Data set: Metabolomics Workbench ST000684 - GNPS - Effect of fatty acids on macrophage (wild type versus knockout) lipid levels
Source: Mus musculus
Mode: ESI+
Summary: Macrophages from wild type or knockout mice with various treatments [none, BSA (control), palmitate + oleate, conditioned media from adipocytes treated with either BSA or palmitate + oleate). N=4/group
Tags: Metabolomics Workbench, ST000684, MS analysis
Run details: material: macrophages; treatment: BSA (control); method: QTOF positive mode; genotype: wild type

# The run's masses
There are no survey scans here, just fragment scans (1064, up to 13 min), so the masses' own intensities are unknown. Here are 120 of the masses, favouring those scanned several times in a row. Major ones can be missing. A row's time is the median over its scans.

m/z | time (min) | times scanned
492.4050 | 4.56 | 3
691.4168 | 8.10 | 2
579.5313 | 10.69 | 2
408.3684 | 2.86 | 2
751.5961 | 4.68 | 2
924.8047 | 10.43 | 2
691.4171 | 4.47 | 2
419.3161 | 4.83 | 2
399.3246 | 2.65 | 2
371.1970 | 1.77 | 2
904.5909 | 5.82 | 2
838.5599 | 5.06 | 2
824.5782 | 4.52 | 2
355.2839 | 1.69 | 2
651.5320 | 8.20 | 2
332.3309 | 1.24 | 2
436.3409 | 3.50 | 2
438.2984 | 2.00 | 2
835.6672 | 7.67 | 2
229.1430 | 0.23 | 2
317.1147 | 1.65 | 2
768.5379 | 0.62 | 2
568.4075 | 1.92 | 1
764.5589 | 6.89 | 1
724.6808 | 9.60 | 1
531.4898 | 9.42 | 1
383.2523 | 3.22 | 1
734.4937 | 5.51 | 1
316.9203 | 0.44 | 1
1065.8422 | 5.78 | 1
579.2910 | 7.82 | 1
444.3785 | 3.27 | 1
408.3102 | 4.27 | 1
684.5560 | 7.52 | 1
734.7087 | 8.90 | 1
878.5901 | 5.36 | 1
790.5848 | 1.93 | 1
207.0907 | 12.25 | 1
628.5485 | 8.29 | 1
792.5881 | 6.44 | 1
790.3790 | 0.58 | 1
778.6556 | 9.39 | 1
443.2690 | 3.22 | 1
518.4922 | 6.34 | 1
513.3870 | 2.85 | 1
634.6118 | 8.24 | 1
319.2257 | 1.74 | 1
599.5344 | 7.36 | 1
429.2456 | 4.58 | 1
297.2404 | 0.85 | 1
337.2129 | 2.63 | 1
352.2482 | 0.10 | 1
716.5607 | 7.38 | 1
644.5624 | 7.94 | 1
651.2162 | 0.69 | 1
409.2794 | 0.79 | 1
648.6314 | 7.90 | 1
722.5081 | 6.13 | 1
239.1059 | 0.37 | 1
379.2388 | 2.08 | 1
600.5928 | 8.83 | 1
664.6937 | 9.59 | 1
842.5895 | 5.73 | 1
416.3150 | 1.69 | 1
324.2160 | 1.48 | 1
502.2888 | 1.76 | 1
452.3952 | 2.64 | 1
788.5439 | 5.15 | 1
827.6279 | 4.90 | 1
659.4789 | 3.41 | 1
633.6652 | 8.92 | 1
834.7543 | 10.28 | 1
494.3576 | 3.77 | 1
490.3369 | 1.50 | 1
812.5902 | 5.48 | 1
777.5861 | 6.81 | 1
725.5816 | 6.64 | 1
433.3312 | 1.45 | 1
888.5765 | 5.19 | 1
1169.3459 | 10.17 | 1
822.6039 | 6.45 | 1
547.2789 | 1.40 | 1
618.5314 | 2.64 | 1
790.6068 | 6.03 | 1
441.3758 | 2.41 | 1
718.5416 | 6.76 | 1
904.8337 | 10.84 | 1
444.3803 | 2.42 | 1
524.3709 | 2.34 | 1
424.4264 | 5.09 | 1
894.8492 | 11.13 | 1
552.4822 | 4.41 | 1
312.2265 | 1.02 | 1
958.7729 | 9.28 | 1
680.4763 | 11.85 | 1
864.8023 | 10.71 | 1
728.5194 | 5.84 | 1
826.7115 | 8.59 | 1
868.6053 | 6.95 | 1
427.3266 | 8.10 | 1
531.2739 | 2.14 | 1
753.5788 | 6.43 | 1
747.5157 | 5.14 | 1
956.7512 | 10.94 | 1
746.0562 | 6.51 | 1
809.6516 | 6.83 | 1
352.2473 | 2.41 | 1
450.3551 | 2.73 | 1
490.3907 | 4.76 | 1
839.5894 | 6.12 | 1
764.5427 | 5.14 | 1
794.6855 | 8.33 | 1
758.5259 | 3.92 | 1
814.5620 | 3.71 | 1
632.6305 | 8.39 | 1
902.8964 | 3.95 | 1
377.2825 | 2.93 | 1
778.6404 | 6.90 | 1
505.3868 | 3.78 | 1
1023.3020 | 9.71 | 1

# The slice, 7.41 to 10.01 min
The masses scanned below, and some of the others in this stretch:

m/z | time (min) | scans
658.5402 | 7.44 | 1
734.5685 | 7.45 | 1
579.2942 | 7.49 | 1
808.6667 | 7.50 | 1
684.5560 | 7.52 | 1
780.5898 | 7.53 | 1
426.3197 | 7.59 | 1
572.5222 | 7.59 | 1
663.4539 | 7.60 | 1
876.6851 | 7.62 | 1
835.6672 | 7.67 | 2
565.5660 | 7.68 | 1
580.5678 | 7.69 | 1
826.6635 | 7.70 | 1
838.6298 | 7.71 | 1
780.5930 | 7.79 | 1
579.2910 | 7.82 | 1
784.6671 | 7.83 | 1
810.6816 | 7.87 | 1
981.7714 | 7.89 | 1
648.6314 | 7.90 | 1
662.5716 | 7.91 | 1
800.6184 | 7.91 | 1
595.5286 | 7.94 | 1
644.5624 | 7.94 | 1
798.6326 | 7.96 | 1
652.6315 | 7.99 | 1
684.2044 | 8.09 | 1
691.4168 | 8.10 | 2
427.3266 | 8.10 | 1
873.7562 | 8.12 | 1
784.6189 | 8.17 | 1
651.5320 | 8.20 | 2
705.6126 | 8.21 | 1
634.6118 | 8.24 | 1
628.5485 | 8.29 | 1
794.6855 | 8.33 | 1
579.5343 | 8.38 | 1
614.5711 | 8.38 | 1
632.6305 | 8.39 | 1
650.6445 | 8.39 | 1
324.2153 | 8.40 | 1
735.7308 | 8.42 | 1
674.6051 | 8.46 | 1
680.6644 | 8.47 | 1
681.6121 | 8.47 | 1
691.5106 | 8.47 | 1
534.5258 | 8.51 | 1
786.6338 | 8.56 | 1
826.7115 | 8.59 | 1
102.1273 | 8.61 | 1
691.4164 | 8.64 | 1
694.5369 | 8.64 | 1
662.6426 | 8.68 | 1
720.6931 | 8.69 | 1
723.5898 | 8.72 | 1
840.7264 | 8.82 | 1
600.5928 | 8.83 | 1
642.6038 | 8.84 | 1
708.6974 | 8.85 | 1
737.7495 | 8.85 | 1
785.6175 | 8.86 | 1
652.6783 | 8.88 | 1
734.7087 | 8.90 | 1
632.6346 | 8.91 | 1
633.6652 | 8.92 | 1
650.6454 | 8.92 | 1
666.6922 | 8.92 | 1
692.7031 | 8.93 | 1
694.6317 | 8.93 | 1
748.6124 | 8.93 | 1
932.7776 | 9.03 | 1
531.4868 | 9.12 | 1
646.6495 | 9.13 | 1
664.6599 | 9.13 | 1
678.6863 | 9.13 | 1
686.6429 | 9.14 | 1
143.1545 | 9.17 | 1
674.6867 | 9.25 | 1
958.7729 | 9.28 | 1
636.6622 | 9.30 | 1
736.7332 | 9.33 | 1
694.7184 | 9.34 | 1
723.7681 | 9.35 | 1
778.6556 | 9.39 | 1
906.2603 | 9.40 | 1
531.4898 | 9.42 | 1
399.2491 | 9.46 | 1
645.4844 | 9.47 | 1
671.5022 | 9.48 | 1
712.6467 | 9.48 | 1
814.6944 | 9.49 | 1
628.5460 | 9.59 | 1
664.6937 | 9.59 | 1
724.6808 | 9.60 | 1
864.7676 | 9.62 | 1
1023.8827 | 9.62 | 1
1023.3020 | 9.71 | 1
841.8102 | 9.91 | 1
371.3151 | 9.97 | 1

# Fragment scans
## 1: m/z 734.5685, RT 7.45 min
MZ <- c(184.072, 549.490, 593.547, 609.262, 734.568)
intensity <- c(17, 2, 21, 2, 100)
The ion is C40H81NO8P+. (p = 0.93). Class: Glycerophospholipids. A better scan would help confirm this.
Peak assignments:
  m/z 734.568 C40H81NO8P+ (precursor)
  m/z 593.547 C38H73O4+
  m/z 184.072 C5H15NO4P+

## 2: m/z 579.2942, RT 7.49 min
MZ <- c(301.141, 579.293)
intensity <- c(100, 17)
Ion formula probably C32H44NaO8+. (p = 0.82).
Peak assignments:
  m/z 579.293 C32H44NaO8+ (precursor)
  m/z 301.141 C16H22NaO4+

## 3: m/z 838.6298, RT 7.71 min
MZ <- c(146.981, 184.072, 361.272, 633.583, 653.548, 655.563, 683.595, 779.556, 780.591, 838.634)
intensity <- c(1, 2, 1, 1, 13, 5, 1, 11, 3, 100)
A weak lead: PC 40:4, C48H88NO8P, [M+H]+. (p = 0.61).
Peak assignments:
  m/z 838.634 C48H89NO8P+ (precursor)
  m/z 780.591 C45H83NO7P+
  m/z 779.556 C45H80O8P+
  m/z 683.595 C45H79O4+
  m/z 655.563 C43H75O4+
  m/z 361.272 C23H37O3+
  m/z 184.072 C5H15NO4P+

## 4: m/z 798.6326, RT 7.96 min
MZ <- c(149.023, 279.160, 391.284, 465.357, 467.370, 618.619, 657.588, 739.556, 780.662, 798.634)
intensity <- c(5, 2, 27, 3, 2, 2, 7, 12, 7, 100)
Likely the lipid PC O-36:0 (C44H90NO7P, [M+Na]+). This ion alone may not settle the call. (p = 0.82).
Peak assignments:
  m/z 798.634 C44H90NNaO7P+ (precursor)
  m/z 739.556 C41H81NaO7P+
  m/z 391.284 C24H39O4+
  m/z 149.023 C8H5O3+

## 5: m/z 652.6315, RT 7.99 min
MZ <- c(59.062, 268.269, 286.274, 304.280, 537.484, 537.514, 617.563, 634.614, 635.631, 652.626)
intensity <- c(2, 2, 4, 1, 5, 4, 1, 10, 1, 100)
Reads as inorganic or metal-containing ion. (p = 0.65)

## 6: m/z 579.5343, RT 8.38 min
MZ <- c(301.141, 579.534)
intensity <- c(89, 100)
Ion formula probably C37H71O4+. This ion alone may not settle the call.

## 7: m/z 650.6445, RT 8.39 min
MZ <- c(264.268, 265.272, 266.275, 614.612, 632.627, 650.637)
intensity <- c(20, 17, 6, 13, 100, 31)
The ion is C42H84NO3+. A better scan would help confirm this.

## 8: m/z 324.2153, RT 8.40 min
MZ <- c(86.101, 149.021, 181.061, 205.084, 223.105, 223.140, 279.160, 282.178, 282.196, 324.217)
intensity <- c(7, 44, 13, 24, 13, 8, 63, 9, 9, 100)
Ion formula probably C18H30NO4+. A better scan would help confirm this.

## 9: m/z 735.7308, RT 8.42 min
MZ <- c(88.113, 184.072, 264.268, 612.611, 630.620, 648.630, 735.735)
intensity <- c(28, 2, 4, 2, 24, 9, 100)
Formula candidates: C47H95N2O3+, score 0.08. Low-mass fragments fit 88.113 C5H14N+.

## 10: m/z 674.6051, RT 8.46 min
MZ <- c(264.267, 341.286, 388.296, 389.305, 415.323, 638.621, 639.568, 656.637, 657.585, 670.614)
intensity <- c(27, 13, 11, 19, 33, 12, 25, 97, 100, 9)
The ion is C43H80NO4+.

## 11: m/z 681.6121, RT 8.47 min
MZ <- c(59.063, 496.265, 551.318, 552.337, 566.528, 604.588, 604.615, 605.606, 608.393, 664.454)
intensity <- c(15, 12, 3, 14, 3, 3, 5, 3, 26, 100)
The ion is C41H81N2O5+. This ion alone may not settle the call.

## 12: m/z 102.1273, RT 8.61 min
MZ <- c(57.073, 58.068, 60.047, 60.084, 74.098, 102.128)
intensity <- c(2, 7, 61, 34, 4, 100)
Ion formula probably C6H16N+.

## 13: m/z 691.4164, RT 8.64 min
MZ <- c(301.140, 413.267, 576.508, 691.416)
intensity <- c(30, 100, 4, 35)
Ion formula probably C40H60NaO8+. (p = 0.62).
Peak assignments:
  m/z 691.416 C40H60NaO8+ (precursor)
  m/z 301.140 C16H22NaO4+

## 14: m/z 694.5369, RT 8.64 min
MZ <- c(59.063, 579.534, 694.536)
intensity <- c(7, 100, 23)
Ion formula probably C37H77NO8P+. A better scan would help confirm this.

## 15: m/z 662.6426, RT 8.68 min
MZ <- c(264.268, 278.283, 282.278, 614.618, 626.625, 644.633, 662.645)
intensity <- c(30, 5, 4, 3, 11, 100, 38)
A weak lead: Cer 43:2;O2, C43H83NO3, [M+H]+. (p = 0.58).
Peak assignments:
  m/z 662.645 C43H84NO3+ (precursor)
  m/z 644.633 C43H82NO2+
  m/z 626.625 C43H80NO+
  m/z 278.283 C19H36N+
  m/z 264.268 C18H34N+

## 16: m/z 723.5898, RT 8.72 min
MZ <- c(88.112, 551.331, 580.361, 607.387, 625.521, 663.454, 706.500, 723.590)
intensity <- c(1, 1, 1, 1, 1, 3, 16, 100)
The ion is C45H80NaO5+. This ion alone may not settle the call.

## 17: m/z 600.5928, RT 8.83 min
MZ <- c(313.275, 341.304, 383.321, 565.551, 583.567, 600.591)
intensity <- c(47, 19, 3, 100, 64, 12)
The ion is C37H78NO4+. This ion alone may not settle the call.

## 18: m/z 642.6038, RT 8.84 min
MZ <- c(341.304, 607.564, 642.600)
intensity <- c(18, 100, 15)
Ion formula probably C39H80NO5+.
Peak assignments:
  m/z 642.600 C39H80NO5+ (precursor)
  m/z 607.564 C39H75O4+
  m/z 341.304 C21H41O3+

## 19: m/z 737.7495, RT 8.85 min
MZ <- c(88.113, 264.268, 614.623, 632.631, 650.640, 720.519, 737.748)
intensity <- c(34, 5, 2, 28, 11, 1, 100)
Formula candidates: C47H97N2O3+, score 0.40. Low-mass fragments fit 88.113 C5H14N+.

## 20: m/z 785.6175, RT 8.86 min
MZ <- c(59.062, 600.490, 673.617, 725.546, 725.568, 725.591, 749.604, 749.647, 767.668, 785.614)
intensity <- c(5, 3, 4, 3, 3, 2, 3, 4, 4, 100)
Ion formula probably C44H86N2O7P+.

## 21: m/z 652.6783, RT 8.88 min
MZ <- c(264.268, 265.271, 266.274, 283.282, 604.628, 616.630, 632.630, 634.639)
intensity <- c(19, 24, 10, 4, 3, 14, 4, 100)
Reads as inorganic or metal-containing ion. A better scan would help confirm this. (p = 0.78)

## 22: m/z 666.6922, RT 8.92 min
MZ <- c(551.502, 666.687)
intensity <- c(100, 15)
Reads as inorganic or metal-containing ion. (p = 0.80)

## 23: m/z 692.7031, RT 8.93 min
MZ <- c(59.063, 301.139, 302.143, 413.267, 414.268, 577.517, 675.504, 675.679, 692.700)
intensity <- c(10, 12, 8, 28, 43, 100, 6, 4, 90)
Ion formula probably C44H90N3O2+. This ion alone may not settle the call. Some main peaks are unassigned, so the spectrum may be mixed.

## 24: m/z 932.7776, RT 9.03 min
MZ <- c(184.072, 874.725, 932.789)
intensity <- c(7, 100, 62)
Ion formula probably C57H104NO8+. The selected precursor is its M+2 isotope peak.

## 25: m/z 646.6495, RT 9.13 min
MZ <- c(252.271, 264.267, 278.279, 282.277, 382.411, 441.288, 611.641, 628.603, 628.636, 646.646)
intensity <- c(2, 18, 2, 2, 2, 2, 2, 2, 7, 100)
The ion is C43H84NO2+. A better scan would help confirm this. (p = 0.97).
Peak assignments:
  m/z 646.646 C43H84NO2+ (precursor)
  m/z 628.636 C43H82NO+
  m/z 264.267 C18H34N+

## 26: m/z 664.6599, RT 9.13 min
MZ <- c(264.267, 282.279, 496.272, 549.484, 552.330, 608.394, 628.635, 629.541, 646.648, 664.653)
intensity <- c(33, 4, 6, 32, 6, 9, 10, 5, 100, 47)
Lipid: Cer 18:1;O2/25:0 (C43H85NO3, [M+H]+). Double-bond positions are not determined.
Peak assignments:
  m/z 664.653 C43H86NO3+ (precursor)
  m/z 646.648 C43H84NO2+
  m/z 628.635 C43H82NO+
  m/z 282.279 C18H36NO+
  m/z 264.267 C18H34N+

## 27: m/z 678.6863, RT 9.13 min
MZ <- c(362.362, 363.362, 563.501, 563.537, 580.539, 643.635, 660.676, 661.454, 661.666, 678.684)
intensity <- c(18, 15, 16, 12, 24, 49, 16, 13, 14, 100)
Reads as inorganic or metal-containing ion. A better scan would help confirm this. (p = 0.78)

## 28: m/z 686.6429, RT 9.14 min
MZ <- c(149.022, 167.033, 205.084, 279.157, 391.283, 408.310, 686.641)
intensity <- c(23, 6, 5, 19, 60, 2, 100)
Appears at about the same time as scan 26, and the two masses fit one molecule, C43H85NO3, as [M+H]+ there and [M+Na]+ here. That would make the ion C43H85NNaO3+.

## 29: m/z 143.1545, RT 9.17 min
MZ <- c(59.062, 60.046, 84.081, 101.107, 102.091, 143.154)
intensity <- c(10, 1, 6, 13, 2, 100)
C8H19N2+; most likely C8H18N2 as [M+H]+. No structure assigned. (p = 0.87). Class: Organonitrogen compounds.
Peak assignments:
  m/z 143.154 C8H19N2+ (precursor)
  m/z 101.107 C5H13N2+
  m/z 84.081 C5H10N+
Structure candidates for C8H18N2 [M+H]+, most likely first:
  N,N'-di(propan-2-yl)ethene-1,2-diamine, CC(C)NC=CNC(C)C 0.06
  N,N'-di(propan-2-yl)ethanimidamide, CC(=NC(C)C)NC(C)C 0.06
  none of these 0.88

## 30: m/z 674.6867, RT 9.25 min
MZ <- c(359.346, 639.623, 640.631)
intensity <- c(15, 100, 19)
Reads as inorganic or metal-containing ion. (p = 0.80)

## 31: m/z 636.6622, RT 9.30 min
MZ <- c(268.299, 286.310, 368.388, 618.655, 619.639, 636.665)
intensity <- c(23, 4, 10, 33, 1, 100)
Tentatively N-[(2S,3R)-3-hydroxyoctadecan-2-yl]tetracosanamide, CCCCCCCCCCCCCCCCCCCCCCCC(=O)NC(C)C(O)CCCCCCCCCCCCCCC or a related isomer (C42H85NO2, [M+H]+). (p = 0.53).
Peak assignments:
  m/z 636.665 C42H86NO2+ (precursor)
  m/z 618.655 C42H84NO+
  m/z 368.388 C24H50NO+
  m/z 286.310 C18H40NO+
  m/z 268.299 C18H38N+

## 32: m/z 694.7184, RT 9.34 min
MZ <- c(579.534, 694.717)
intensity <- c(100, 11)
Reads as inorganic or metal-containing ion. (p = 0.80)

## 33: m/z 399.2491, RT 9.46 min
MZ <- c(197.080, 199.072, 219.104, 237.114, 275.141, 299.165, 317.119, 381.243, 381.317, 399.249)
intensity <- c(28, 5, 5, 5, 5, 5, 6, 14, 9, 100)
Ion formula probably C18H40O7P+. A better scan would help confirm this.

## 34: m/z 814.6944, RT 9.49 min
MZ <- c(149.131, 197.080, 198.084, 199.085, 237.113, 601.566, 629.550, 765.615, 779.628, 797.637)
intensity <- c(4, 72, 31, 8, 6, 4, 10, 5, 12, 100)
The ion is C51H92NO6+. A better scan would help confirm this.

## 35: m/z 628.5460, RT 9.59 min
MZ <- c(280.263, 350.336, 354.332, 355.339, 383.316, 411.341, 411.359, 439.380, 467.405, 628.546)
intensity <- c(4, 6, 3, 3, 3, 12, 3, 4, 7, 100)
Not annotated.

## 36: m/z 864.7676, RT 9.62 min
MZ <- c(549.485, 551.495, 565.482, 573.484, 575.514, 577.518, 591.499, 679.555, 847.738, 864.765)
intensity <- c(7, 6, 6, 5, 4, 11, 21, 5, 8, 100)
Ion formula probably C53H102NO7+.
Peak assignments:
  m/z 864.765 C53H102NO7+ (precursor)
  m/z 847.738 C53H99O7+
  m/z 591.499 C37H67O5+
  m/z 577.518 C37H69O4+
  m/z 565.482 C35H65O5+
  m/z 549.485 C35H65O4+

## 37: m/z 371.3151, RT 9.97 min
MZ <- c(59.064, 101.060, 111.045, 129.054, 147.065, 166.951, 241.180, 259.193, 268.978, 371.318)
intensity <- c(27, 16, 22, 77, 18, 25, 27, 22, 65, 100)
Low-mass fragments fit 111.045 C6H7O2+, 101.060 C5H9O2+.

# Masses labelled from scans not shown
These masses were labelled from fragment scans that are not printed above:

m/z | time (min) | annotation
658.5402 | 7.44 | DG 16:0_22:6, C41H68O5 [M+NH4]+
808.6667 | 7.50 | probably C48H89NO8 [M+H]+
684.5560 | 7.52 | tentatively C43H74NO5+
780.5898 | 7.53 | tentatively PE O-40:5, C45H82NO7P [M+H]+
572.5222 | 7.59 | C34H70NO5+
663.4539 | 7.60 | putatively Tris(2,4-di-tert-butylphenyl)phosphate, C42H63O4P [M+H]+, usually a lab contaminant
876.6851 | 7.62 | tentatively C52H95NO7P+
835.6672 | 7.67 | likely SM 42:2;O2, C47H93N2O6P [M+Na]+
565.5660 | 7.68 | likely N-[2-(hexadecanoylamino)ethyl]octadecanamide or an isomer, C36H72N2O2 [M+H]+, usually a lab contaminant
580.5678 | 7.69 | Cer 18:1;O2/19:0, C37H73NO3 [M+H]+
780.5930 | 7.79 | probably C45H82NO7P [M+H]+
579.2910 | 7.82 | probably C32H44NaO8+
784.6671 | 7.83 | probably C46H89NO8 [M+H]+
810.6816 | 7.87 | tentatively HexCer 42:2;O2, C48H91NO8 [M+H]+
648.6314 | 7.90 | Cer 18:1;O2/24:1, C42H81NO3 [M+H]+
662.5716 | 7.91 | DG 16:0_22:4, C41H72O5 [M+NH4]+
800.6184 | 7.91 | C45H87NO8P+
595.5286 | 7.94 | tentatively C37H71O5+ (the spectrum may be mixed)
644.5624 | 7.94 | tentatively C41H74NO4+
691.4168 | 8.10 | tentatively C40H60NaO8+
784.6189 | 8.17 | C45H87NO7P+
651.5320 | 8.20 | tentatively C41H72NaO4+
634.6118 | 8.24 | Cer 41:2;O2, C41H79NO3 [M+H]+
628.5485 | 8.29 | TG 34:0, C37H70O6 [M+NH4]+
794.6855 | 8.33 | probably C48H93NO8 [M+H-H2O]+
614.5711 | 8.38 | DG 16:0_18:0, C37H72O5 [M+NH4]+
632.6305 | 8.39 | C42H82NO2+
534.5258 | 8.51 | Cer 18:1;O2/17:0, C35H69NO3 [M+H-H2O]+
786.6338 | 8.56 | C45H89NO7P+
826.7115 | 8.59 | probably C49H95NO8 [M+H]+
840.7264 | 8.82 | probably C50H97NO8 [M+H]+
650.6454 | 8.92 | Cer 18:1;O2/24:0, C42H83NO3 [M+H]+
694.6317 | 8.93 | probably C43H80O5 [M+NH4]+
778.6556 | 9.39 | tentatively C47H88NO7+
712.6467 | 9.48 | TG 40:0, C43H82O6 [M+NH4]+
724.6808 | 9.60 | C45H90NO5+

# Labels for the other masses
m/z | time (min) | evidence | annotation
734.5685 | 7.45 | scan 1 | probably C40H81NO8P+
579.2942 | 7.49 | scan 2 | tentatively C32H44NaO8+
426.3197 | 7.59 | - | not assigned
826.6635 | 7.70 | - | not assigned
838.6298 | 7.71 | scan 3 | tentatively PC 40:4, C48H88NO8P [M+H]+
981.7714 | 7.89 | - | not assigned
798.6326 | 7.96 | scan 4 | likely PC O-36:0, C44H90NO7P [M+Na]+
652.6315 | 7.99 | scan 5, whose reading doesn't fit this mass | not assigned
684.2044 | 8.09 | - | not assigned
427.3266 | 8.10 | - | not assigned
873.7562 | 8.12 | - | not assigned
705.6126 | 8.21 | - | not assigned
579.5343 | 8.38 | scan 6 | tentatively C37H71O4+
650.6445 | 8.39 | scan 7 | probably C42H84NO3+
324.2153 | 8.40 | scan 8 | tentatively C18H30NO4+
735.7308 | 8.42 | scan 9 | not assigned
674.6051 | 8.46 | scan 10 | probably C43H80NO4+
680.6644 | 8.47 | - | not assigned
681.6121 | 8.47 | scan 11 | probably C41H81N2O5+
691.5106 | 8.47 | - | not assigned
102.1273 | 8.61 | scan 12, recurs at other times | tentatively C6H16N+ (perhaps background, or a peak's tail)
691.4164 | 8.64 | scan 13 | tentatively C40H60NaO8+
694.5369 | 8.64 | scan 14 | tentatively C37H77NO8P+
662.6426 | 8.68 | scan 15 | tentatively Cer 43:2;O2, C43H83NO3 [M+H]+
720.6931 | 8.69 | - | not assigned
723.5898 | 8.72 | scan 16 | probably C45H80NaO5+
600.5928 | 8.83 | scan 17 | probably C37H78NO4+
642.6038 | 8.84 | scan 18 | tentatively C39H80NO5+
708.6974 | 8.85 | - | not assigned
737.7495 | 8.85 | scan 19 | not assigned
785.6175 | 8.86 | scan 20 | tentatively C44H86N2O7P+
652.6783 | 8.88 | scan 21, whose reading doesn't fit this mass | not assigned
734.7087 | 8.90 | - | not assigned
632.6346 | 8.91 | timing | probably [M+H-H2O]+ of the molecule that gives 650.6454 (Cer 18:1;O2/24:0)
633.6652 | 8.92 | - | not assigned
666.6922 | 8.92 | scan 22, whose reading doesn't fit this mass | not assigned
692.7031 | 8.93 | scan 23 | tentatively C44H90N3O2+ (the spectrum may be mixed)
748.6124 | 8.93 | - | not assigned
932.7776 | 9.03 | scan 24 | perhaps an isotope peak of C57H104NO8+
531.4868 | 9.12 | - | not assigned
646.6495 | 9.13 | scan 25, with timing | probably [M+H-H2O]+ of the molecule that gives 664.6599 (Cer 18:1;O2/25:0)
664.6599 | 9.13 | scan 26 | Cer 18:1;O2/25:0, C43H85NO3 [M+H]+
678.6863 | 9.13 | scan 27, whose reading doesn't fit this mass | not assigned
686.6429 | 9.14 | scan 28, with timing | probably [M+Na]+ of the molecule that gives 664.6599 (Cer 18:1;O2/25:0)
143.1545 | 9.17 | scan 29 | probably C8H18N2 [M+H]+
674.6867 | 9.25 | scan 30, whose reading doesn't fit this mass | not assigned
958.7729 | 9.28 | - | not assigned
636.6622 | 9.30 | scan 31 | tentatively N-[(2S,3R)-3-hydroxyoctadecan-2-yl]tetracosanamide or an isomer, C42H85NO2 [M+H]+
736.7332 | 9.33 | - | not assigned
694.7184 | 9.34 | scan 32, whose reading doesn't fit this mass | not assigned
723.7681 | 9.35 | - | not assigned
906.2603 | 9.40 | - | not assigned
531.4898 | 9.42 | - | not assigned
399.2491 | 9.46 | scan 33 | tentatively C18H40O7P+
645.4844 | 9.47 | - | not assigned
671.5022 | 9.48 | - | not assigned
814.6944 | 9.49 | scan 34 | probably C51H92NO6+
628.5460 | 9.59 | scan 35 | not assigned
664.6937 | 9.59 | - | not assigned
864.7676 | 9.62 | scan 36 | tentatively C53H102NO7+
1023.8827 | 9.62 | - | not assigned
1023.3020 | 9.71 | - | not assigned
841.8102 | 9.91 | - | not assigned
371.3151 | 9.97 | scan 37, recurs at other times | not assigned (perhaps background, or a peak's tail)

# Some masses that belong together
- At 8.92 min, 2 masses probably come from one molecule, Cer 18:1;O2/24:0 (C42H83NO3): 650.6454 [M+H]+ and 632.6346 [M+H-H2O]+.
- At 9.13 min, 3 masses probably come from one molecule, Cer 18:1;O2/25:0 (C43H85NO3): 664.6599 [M+H]+, 686.6429 [M+Na]+ and 646.6495 [M+H-H2O]+.